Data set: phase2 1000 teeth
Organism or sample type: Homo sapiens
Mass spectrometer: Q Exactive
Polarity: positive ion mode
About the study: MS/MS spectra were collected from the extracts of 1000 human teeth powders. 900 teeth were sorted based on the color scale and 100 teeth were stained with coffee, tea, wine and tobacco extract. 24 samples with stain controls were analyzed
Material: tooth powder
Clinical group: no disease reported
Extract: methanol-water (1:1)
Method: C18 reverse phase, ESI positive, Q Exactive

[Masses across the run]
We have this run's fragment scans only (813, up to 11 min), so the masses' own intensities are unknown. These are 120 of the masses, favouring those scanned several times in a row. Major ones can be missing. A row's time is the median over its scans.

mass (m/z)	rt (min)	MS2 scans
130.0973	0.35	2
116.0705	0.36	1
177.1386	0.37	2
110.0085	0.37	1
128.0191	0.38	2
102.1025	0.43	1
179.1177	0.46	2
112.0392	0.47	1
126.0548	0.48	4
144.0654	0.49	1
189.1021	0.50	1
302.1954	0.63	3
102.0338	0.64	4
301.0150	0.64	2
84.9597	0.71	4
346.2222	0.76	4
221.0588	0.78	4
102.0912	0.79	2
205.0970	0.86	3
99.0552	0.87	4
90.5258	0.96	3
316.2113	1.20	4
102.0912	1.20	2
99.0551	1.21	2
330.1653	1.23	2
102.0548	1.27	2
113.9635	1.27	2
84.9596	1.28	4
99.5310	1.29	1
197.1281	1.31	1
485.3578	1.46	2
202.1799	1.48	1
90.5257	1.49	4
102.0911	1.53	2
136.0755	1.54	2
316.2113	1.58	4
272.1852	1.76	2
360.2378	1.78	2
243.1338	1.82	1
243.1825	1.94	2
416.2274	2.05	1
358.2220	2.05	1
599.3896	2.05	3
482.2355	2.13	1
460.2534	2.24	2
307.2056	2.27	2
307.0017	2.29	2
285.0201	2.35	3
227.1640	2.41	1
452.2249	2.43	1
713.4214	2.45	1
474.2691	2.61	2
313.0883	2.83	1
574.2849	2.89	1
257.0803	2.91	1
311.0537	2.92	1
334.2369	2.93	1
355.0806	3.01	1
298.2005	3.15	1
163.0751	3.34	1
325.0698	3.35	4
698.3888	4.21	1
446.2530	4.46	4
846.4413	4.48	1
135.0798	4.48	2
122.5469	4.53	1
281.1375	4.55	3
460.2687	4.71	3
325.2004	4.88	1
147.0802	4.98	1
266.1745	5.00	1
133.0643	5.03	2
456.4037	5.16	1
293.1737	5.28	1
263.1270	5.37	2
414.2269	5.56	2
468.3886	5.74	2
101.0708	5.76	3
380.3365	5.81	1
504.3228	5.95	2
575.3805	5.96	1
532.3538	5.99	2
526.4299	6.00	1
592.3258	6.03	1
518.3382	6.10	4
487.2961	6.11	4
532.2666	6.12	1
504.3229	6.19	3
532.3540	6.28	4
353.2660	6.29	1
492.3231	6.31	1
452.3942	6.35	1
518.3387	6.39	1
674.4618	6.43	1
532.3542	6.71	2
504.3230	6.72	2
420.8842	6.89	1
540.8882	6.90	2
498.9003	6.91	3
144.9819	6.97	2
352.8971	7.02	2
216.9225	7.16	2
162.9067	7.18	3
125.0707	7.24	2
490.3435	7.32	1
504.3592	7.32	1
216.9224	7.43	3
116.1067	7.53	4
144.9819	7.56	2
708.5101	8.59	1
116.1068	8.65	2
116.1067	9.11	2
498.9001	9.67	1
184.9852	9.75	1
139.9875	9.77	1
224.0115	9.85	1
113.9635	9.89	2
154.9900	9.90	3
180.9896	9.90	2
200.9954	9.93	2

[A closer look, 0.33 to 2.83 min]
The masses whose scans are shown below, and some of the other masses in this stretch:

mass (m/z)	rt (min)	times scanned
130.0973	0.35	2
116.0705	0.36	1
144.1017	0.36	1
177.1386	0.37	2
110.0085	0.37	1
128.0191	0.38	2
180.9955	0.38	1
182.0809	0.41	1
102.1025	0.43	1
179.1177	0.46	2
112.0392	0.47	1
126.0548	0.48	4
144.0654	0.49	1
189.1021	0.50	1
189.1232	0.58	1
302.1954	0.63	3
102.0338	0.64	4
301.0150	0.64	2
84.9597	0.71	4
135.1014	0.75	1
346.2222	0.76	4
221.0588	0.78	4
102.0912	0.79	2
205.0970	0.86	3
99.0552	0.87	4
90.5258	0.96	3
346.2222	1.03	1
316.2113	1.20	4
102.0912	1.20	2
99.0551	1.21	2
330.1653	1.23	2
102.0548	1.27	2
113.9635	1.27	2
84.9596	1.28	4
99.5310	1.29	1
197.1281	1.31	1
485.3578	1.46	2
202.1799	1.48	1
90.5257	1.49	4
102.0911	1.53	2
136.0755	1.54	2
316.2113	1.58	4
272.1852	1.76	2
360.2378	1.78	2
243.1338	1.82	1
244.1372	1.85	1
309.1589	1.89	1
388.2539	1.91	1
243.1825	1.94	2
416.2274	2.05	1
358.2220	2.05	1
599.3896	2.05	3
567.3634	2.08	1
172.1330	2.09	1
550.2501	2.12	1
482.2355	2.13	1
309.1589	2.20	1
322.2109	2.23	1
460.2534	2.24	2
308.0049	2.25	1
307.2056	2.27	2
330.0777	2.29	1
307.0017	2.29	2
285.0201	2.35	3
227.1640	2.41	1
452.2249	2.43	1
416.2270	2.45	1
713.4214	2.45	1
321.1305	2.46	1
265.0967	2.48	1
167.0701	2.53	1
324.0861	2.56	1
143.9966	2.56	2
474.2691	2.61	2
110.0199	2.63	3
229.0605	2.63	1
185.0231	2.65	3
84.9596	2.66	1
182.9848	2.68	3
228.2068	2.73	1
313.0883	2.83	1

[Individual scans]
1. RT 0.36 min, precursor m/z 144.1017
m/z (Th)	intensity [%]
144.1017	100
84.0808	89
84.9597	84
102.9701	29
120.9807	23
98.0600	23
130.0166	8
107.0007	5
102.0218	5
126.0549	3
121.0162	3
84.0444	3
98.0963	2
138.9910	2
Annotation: Ion formula probably C7H14NO2+.

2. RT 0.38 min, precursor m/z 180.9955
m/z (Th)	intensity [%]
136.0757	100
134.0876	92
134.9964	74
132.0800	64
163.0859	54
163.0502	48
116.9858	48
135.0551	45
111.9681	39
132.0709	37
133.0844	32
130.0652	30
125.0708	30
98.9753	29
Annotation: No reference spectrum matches. No formula scored well.

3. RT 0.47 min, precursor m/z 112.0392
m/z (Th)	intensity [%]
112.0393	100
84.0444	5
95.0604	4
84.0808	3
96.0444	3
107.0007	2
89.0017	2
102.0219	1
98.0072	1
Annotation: C5H6NO2+; most likely C5H5NO2 as [M+H]+. No structure assigned.

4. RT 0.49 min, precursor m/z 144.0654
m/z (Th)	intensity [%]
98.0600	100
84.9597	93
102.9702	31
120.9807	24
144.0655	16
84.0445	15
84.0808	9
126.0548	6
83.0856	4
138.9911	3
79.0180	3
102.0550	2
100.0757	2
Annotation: The ion is C6H10NO3+. Much of the strong signal is not assigned to this ion.

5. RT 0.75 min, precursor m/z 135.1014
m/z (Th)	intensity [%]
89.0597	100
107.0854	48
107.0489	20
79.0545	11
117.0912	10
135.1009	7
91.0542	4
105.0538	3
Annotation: [M+H]+ of C6H14O3; best candidate, uncertain: 2-(2-Ethoxyethoxy)ethanol, CCOCCOCCO.
Annotated peaks: 135.1009 C6H15O3+ (precursor); 117.0912 C6H13O2+ loss of H2O; 89.0597 C4H9O2+ loss of C2H6O
Chance of each structure for C6H14O3 [M+H]+: 2-(2-Ethoxyethoxy)ethanol, CCOCCOCCO, p=69%; other, p=31%

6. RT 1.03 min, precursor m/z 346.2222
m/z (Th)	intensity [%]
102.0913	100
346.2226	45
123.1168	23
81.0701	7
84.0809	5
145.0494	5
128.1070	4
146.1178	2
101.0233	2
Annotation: The ion is C17H32NO6+.
Annotated peaks: 346.2226 C17H32NO6+ (precursor); 145.0494 C6H9O4+; 128.1070 C7H14NO+; 123.1168 C9H15+; 102.0913 C5H12NO+; 84.0809 C5H10N+; 81.0701 C6H9+

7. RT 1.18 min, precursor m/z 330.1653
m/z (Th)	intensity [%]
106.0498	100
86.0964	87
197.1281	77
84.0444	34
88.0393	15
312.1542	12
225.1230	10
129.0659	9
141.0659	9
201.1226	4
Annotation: The ion is C14H24N3O6+.
Annotated peaks: 312.1542 C14H22N3O5+ loss of H2O; 225.1230 C11H17N2O3+; 197.1281 C10H17N2O2+; 141.0659 C6H9N2O2+; 129.0659 C5H9N2O2+; 106.0498 C3H8NO3+; 88.0393 C3H6NO2+; 86.0964 C5H12N+; 84.0444 C4H6NO+
Chance of each structure: Glu-Leu-Ser, CC(C)CC(NC(=O)C(N)CCC(=O)O)C(=O)NC(CO)C(=O)O as [M+H-H2O]+, p=12%; CC(C)CC(NC(=O)C1CCC(=O)N1)C(=O)NC(CO)C(=O)O as [M+H]+ (in silico), p=7%; Glu-Ile-Ser, CCC(C)C(NC(=O)C(N)CCC(=O)O)C(=O)NC(CO)C(=O)O as [M+H-H2O]+, p=4%; other, p=77%

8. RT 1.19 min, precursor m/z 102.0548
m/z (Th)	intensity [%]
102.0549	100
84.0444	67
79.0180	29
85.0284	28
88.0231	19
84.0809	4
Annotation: C4H8NO2+; most likely C4H7NO2 as [M+H]+. No structure assigned.
Annotated peaks: 102.0549 C4H8NO2+ (precursor); 85.0284 C4H5O2+ loss of NH3; 84.0444 C4H6NO+ loss of H2O
Chance of each structure: .gamma.-Amino-.beta.-hydroxybutyric acid, NCC(O)CC(=O)O as [M+H-H2O]+, p=19%; 4-aminobut-2-enoic acid, NCC=CC(=O)O as [M+H]+, p=4%; 3-iminobutanoic acid, CC(=N)CC(=O)O as [M+H]+, p=3%; other, p=74%

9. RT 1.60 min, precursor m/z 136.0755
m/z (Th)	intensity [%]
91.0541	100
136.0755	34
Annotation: The ion is C8H10NO+.
Annotated peaks: 136.0755 C8H10NO+ (precursor); 91.0541 C7H7+ loss of CH3NO

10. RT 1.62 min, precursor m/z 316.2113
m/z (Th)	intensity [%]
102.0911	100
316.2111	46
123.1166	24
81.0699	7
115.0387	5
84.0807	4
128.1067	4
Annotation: C16H30NO5+; most likely C16H29NO5 as [M+H]+. No structure assigned.
Annotated peaks: 316.2111 C16H30NO5+ (precursor); 128.1067 C7H14NO+; 123.1166 C9H15+; 115.0387 C5H7O3+; 102.0911 C5H12NO+; 84.0807 C5H10N+; 81.0699 C6H9+
Chance of each structure for C16H29NO5 [M+H]+: COC(=O)CCC(=O)OCCN1C(C)(C)CC(O)CC1(C)C, p=11%; CC1(C)CC(OC(=O)CCCC(=O)O)CC(C)(C)N1CCO (in silico), p=3%; COC(=O)CCC(=O)OC1CC(C)(C)N(CCO)C(C)(C)C1 (in silico), p=3%; other, p=83%

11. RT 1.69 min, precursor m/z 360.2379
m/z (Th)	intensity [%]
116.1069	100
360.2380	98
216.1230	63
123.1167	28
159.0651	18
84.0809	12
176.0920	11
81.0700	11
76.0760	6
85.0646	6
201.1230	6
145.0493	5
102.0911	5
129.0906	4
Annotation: C18H34NO6+; most likely C18H33NO6 as [M+H]+. No structure assigned.
Annotated peaks: 360.2380 C18H34NO6+ (precursor); 216.1230 C10H18NO4+; 176.0920 C7H14NO4+; 159.0651 C7H11O4+; 145.0493 C6H9O4+; 129.0906 C7H13O2+; 123.1167 C9H15+; 116.1069 C6H14NO+; 102.0911 C5H12NO+; 85.0646 C5H9O+; 84.0809 C5H10N+; 81.0700 C6H9+; 76.0760 C3H10NO+

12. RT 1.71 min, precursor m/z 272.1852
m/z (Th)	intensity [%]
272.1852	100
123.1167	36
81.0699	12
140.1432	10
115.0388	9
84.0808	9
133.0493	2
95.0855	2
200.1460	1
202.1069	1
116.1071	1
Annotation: The ion is C14H26NO4+.
Annotated peaks: 272.1852 C14H26NO4+ (precursor); 140.1432 C9H18N+; 133.0493 C5H9O4+; 123.1167 C9H15+; 115.0388 C5H7O3+; 95.0855 C7H11+; 84.0808 C5H10N+; 81.0699 C6H9+

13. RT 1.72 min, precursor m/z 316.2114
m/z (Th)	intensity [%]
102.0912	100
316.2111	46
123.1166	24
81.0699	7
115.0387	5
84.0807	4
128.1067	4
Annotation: C16H30NO5+; most likely C16H29NO5 as [M+H]+. No structure assigned.
Annotated peaks: 316.2111 C16H30NO5+ (precursor); 128.1067 C7H14NO+; 123.1166 C9H15+; 115.0387 C5H7O3+; 102.0912 C5H12NO+; 84.0807 C5H10N+; 81.0699 C6H9+
Chance of each structure for C16H29NO5 [M+H]+: COC(=O)CCC(=O)OCCN1C(C)(C)CC(O)CC1(C)C, p=11%; CC1(C)CC(OC(=O)CCCC(=O)O)CC(C)(C)N1CCO (in silico), p=3%; COC(=O)CCC(=O)OC1CC(C)(C)N(CCO)C(C)(C)C1 (in silico), p=3%; other, p=83%

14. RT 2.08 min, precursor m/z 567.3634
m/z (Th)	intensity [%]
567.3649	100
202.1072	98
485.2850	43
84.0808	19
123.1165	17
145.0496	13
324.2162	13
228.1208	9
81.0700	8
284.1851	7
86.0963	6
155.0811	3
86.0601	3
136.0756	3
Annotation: C30H51N2O8+; most likely C30H50N2O8 as [M+H]+. No structure assigned.
Annotated peaks: 567.3649 C30H51N2O8+ (precursor); 485.2850 C24H41N2O8+ loss of C6H10; 324.2162 C18H30NO4+; 284.1851 C15H26NO4+; 202.1072 C9H16NO4+; 145.0496 C6H9O4+; 123.1165 C9H15+; 86.0963 C5H12N+; 84.0808 C5H10N+; 81.0700 C6H9+

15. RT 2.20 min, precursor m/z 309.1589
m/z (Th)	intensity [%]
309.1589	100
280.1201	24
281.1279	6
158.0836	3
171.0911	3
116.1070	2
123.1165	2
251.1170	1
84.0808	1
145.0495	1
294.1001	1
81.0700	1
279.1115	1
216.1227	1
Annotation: C19H21N2O2+; most likely C19H20N2O2 as [M+H]+. No structure assigned.
Annotated peaks: 309.1589 C19H21N2O2+ (precursor); 281.1279 C17H17N2O2+ loss of C2H4; 280.1201 C17H16N2O2+•; 171.0911 C11H11N2+; 158.0836 C10H10N2+•; 123.1165 C9H15+; 116.1070 C6H14NO+

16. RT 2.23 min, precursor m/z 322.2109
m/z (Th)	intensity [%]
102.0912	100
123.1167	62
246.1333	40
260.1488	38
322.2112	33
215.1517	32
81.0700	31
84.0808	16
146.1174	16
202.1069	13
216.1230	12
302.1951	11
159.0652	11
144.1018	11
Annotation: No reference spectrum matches. No formula scored well. By mass alone: 146.1174 C7H16NO2+, 144.1018 C7H14NO2+, 123.1167 C9H15+, 102.0912 C5H12NO+, 84.0808 C5H10N+, 81.0700 C6H9+.

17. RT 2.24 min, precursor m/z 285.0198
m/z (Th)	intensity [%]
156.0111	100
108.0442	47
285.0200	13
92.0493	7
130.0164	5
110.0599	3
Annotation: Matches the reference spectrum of Sulfachloropyridazine. Formula C10H9ClN4O2S, ion [M+H]+, structure Nc1ccc(S(=O)(=O)Nc2ccc(Cl)nn2)cc1. A positional isomer or stereoisomer could give the same spectrum.
Annotated peaks: 285.0200 C10H10ClN4O2S+ (precursor); 156.0111 C6H6NO2S+ (piece *S(=O)(=O)c1ccc(N)cc1); 130.0164 C4H5ClN3+ (piece *Nc1ccc(Cl)nn1); 110.0599 C6H8NO+; 108.0442 C6H6NO+; 92.0493 C6H6N+ (piece *c1ccc(N)cc1)

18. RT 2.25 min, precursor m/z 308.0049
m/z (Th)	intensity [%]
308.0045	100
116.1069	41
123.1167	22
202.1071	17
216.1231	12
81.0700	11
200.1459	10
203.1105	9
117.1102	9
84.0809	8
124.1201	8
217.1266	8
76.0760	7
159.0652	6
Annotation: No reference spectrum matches. No formula scored well. By mass alone: 84.0809 C5H10N+, 81.0700 C6H9+, 76.0760 C3H10NO+.

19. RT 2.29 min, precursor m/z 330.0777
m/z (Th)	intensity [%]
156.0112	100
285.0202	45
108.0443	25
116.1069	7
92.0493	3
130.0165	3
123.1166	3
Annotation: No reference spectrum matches. Ranked ion formulas (unconfirmed): C9H20N3O6S2+ 0.17. Precursor loses C2H7N to 285.0202. By mass alone: 116.1069 C6H14NO+, 108.0443 C6H6NO+.

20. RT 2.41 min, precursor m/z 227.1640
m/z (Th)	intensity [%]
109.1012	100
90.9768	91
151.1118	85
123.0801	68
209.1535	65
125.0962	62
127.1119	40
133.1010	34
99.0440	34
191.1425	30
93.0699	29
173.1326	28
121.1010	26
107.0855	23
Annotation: C13H23O3+; most likely C13H22O3 as [M+H]+. No structure assigned.
Annotated peaks: 209.1535 C13H21O2+ loss of H2O; 191.1425 C13H19O+ loss of 2 H2O; 173.1326 C13H17+ loss of 3 H2O; 151.1118 C10H15O+ loss of C3H8O2; 133.1010 C10H13+; 127.1119 C8H15O+; 125.0962 C8H13O+; 123.0801 C8H11O+; 121.1010 C9H13+; 109.1012 C8H13+; 107.0855 C8H11+; 99.0440 C5H7O2+; 93.0699 C7H9+
Chance of each structure for C13H22O3 [M+H]+: 6,6-dimethyl-2,5,10-undecanetrione, CC(=O)CCCC(C)(C)C(=O)CCC(C)=O, p=19%; other, p=81%

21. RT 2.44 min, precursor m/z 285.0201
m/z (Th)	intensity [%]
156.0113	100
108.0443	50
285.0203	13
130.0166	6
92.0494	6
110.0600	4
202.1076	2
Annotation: C10H9ClN4O2S, seen as [M+H]+. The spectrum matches Sulfachloropyridazine, N(c1ccc(Cl)nn1)S(=O)(=O)c1ccc(N)cc1 (MSI level 2).
Annotated peaks: 285.0203 C10H10ClN4O2S+ (precursor); 156.0113 C6H6NO2S+ (piece *S(=O)(=O)c1ccc(N)cc1); 130.0166 C4H5ClN3+ (piece *Nc1ccc(Cl)nn1); 110.0600 C6H8NO+; 108.0443 C6H6NO+; 92.0494 C6H6N+ (piece *c1ccc(N)cc1)

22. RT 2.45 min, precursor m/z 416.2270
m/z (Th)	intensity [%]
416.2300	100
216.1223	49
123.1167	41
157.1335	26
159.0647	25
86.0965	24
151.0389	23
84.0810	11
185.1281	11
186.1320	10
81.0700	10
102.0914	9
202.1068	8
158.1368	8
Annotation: C20H34NO8+; most likely C20H33NO8 as [M+H]+. No structure assigned.
Annotated peaks: 416.2300 C20H34NO8+ (precursor); 216.1223 C10H18NO4+; 202.1068 C9H16NO4+; 159.0647 C7H11O4+; 151.0389 C8H7O3+; 123.1167 C9H15+; 102.0914 C5H12NO+; 86.0965 C5H12N+; 84.0810 C5H10N+; 81.0700 C6H9+
Chance of each structure for C20H33NO8 [M+H]+: COC(=O)CCC(=O)OCCN1C(C)(C)CC(OC(=O)CCC(=O)O)CC1(C)C (in silico), p=18%; other, p=82%

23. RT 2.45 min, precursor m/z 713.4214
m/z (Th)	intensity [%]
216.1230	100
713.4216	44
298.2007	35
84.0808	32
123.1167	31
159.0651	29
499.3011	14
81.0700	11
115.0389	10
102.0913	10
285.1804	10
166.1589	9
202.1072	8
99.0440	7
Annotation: Ion formula probably C36H61N2O12+.
Annotated peaks: 713.4216 C36H61N2O12+ (precursor); 499.3011 C25H43N2O8+; 298.2007 C16H28NO4+; 285.1804 C14H25N2O4+; 216.1230 C10H18NO4+; 202.1072 C9H16NO4+; 166.1589 C11H20N+; 159.0651 C7H11O4+; 123.1167 C9H15+; 115.0389 C5H7O3+; 102.0913 C5H12NO+; 99.0440 C5H7O2+; 84.0808 C5H10N+; 81.0700 C6H9+

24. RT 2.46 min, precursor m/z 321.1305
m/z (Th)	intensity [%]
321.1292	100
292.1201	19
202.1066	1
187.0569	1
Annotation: The ion is C15H22NaO6+. This ion alone may not settle the call.

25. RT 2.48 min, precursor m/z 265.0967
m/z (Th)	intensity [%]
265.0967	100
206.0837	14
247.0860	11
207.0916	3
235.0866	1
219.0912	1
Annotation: [M+H]+ of C16H12N2O2, probably Perlolyrine, OCc1ccc(-c2nccc3c2[nH]c2ccccc23)o1.
Annotated peaks: 265.0967 C16H13N2O2+ (precursor); 247.0860 C16H11N2O+ loss of H2O; 235.0866 C15H11N2O+ loss of CH2O; 219.0912 C15H11N2+ loss of CH2O2; 207.0916 C14H11N2+ loss of C2H2O2; 206.0837 C14H10N2+•
Chance of each structure for C16H12N2O2 [M+H]+: Perlolyrine, OCc1ccc(-c2nccc3c2[nH]c2ccccc23)o1, p=73%; other, p=27%

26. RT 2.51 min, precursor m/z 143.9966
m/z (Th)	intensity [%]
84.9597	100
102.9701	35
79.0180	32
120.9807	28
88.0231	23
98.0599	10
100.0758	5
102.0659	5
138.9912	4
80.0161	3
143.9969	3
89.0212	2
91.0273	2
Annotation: Probably not a sample metabolite as such: calcium adduct ion, CaC3H6NO3+.

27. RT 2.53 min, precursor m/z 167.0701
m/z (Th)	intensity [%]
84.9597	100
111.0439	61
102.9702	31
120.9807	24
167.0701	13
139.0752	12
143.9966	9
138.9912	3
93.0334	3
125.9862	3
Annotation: The ion is C9H11O3+. Much of the strong signal is not assigned to this ion.

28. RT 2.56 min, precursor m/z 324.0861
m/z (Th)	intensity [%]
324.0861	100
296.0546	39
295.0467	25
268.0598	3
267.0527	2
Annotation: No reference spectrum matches. Ranked ion formulas (unconfirmed): C18H14NO5+ 0.79; C10H18N3O7S+ 0.18. If C18H14NO5+: fragments: 296.0546 C16H10NO5+, 268.0598 C15H10NO4+. Precursor loses C2H4 to 296.0546.

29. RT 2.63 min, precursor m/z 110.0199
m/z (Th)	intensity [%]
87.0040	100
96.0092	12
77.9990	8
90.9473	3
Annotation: Reads as inorganic or metal-containing ion.

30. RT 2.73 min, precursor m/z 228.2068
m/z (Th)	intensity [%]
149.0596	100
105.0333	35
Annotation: Ion formula probably C12H26N3O+. This scan alone may not settle the call. Much of the strong signal is not assigned to this ion.

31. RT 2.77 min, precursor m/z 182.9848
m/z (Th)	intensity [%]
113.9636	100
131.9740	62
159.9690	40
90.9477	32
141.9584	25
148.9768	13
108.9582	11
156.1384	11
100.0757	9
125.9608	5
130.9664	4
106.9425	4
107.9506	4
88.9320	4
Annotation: Reads as inorganic or metal-containing ion.

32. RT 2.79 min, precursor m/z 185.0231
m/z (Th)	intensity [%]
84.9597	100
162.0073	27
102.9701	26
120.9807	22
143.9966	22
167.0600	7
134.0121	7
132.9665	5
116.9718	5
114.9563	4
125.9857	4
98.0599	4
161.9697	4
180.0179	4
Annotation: Probably not a sample metabolite as such: calcium adduct ion, CaC5H9N2O3+.

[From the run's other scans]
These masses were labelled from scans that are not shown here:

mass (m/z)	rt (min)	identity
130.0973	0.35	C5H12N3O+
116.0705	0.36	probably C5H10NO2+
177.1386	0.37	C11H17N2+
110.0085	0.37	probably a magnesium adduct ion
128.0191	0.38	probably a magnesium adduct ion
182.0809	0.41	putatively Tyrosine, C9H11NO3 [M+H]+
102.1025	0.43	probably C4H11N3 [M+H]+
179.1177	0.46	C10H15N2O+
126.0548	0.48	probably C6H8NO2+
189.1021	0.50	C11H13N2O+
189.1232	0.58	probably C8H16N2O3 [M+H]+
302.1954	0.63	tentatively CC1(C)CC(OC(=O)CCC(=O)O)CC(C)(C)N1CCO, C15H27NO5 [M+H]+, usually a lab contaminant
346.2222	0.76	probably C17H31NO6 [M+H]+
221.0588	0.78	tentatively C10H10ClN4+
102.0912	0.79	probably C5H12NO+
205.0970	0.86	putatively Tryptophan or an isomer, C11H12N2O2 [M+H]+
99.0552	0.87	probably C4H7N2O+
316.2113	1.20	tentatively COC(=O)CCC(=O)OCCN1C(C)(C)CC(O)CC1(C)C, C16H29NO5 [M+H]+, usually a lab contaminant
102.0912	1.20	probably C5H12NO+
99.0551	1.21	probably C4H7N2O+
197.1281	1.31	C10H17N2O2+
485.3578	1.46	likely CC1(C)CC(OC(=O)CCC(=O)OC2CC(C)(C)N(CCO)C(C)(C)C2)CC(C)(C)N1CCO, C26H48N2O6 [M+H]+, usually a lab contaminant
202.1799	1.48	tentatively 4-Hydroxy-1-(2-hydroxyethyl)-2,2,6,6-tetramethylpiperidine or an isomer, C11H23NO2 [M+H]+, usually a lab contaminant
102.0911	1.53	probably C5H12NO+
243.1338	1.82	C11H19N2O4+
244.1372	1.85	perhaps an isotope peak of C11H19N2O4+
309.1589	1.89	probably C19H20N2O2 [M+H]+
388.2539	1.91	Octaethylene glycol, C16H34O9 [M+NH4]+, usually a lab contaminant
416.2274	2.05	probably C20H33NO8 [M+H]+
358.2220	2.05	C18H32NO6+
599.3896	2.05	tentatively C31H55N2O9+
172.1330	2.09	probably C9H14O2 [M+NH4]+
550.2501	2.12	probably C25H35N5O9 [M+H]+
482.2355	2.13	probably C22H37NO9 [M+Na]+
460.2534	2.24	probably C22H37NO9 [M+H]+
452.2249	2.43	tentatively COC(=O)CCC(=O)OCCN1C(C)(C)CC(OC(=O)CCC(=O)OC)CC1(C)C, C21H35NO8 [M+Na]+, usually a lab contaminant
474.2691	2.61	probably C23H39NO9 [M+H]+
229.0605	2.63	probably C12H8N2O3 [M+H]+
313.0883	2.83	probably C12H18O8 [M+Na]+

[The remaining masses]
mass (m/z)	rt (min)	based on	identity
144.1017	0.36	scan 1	tentatively C7H14NO2+
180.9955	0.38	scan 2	not assigned
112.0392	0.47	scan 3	probably C5H5NO2 [M+H]+
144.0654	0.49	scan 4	probably C6H10NO3+ (the spectrum may be mixed)
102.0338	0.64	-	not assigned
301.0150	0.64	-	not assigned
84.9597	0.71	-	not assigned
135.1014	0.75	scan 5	tentatively 2-(2-Ethoxyethoxy)ethanol, C6H14O3 [M+H]+, usually a lab contaminant
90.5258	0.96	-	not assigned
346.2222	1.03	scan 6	C17H32NO6+
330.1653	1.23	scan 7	C14H24N3O6+
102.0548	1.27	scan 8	probably C4H7NO2 [M+H]+
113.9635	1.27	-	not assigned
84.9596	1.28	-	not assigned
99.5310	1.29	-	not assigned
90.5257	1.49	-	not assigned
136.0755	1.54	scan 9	C8H10NO+
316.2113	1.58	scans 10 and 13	probably C16H29NO5 [M+H]+
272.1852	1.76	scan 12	C14H26NO4+
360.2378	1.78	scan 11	probably C18H33NO6 [M+H]+
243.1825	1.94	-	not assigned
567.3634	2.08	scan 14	probably C30H50N2O8 [M+H]+
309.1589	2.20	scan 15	probably C19H20N2O2 [M+H]+
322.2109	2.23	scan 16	not assigned
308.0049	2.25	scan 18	not assigned
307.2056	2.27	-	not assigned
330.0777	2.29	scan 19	not assigned
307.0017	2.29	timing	probably [M+Na]+ of the molecule that gives 285.0201 (putatively Sulfachloropyridazine), often an added standard
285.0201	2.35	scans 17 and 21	putatively Sulfachloropyridazine, C10H9ClN4O2S [M+H]+, often an added standard
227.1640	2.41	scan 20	probably C13H22O3 [M+H]+
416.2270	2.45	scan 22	probably C20H33NO8 [M+H]+
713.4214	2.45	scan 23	tentatively C36H61N2O12+
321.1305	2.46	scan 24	probably C15H22NaO6+
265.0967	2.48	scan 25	likely Perlolyrine, C16H12N2O2 [M+H]+
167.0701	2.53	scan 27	probably C9H11O3+ (the spectrum may be mixed)
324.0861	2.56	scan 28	not assigned
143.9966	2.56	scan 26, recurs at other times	probably a calcium adduct ion (perhaps background, or a peak's tail)
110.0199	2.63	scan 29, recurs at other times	probably an inorganic or metal-containing ion (perhaps background, or a peak's tail)
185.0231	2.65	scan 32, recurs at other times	probably a calcium adduct ion (perhaps background, or a peak's tail)
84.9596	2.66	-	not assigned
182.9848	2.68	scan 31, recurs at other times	probably an inorganic or metal-containing ion (perhaps background, or a peak's tail)
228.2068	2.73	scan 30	tentatively C12H26N3O+ (the spectrum may be mixed)

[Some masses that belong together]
- At 2.35 min, 2 masses probably come from one molecule, putatively Sulfachloropyridazine (C10H9ClN4O2S), often an added standard: 285.0201 [M+H]+ and 307.0017 [M+Na]+.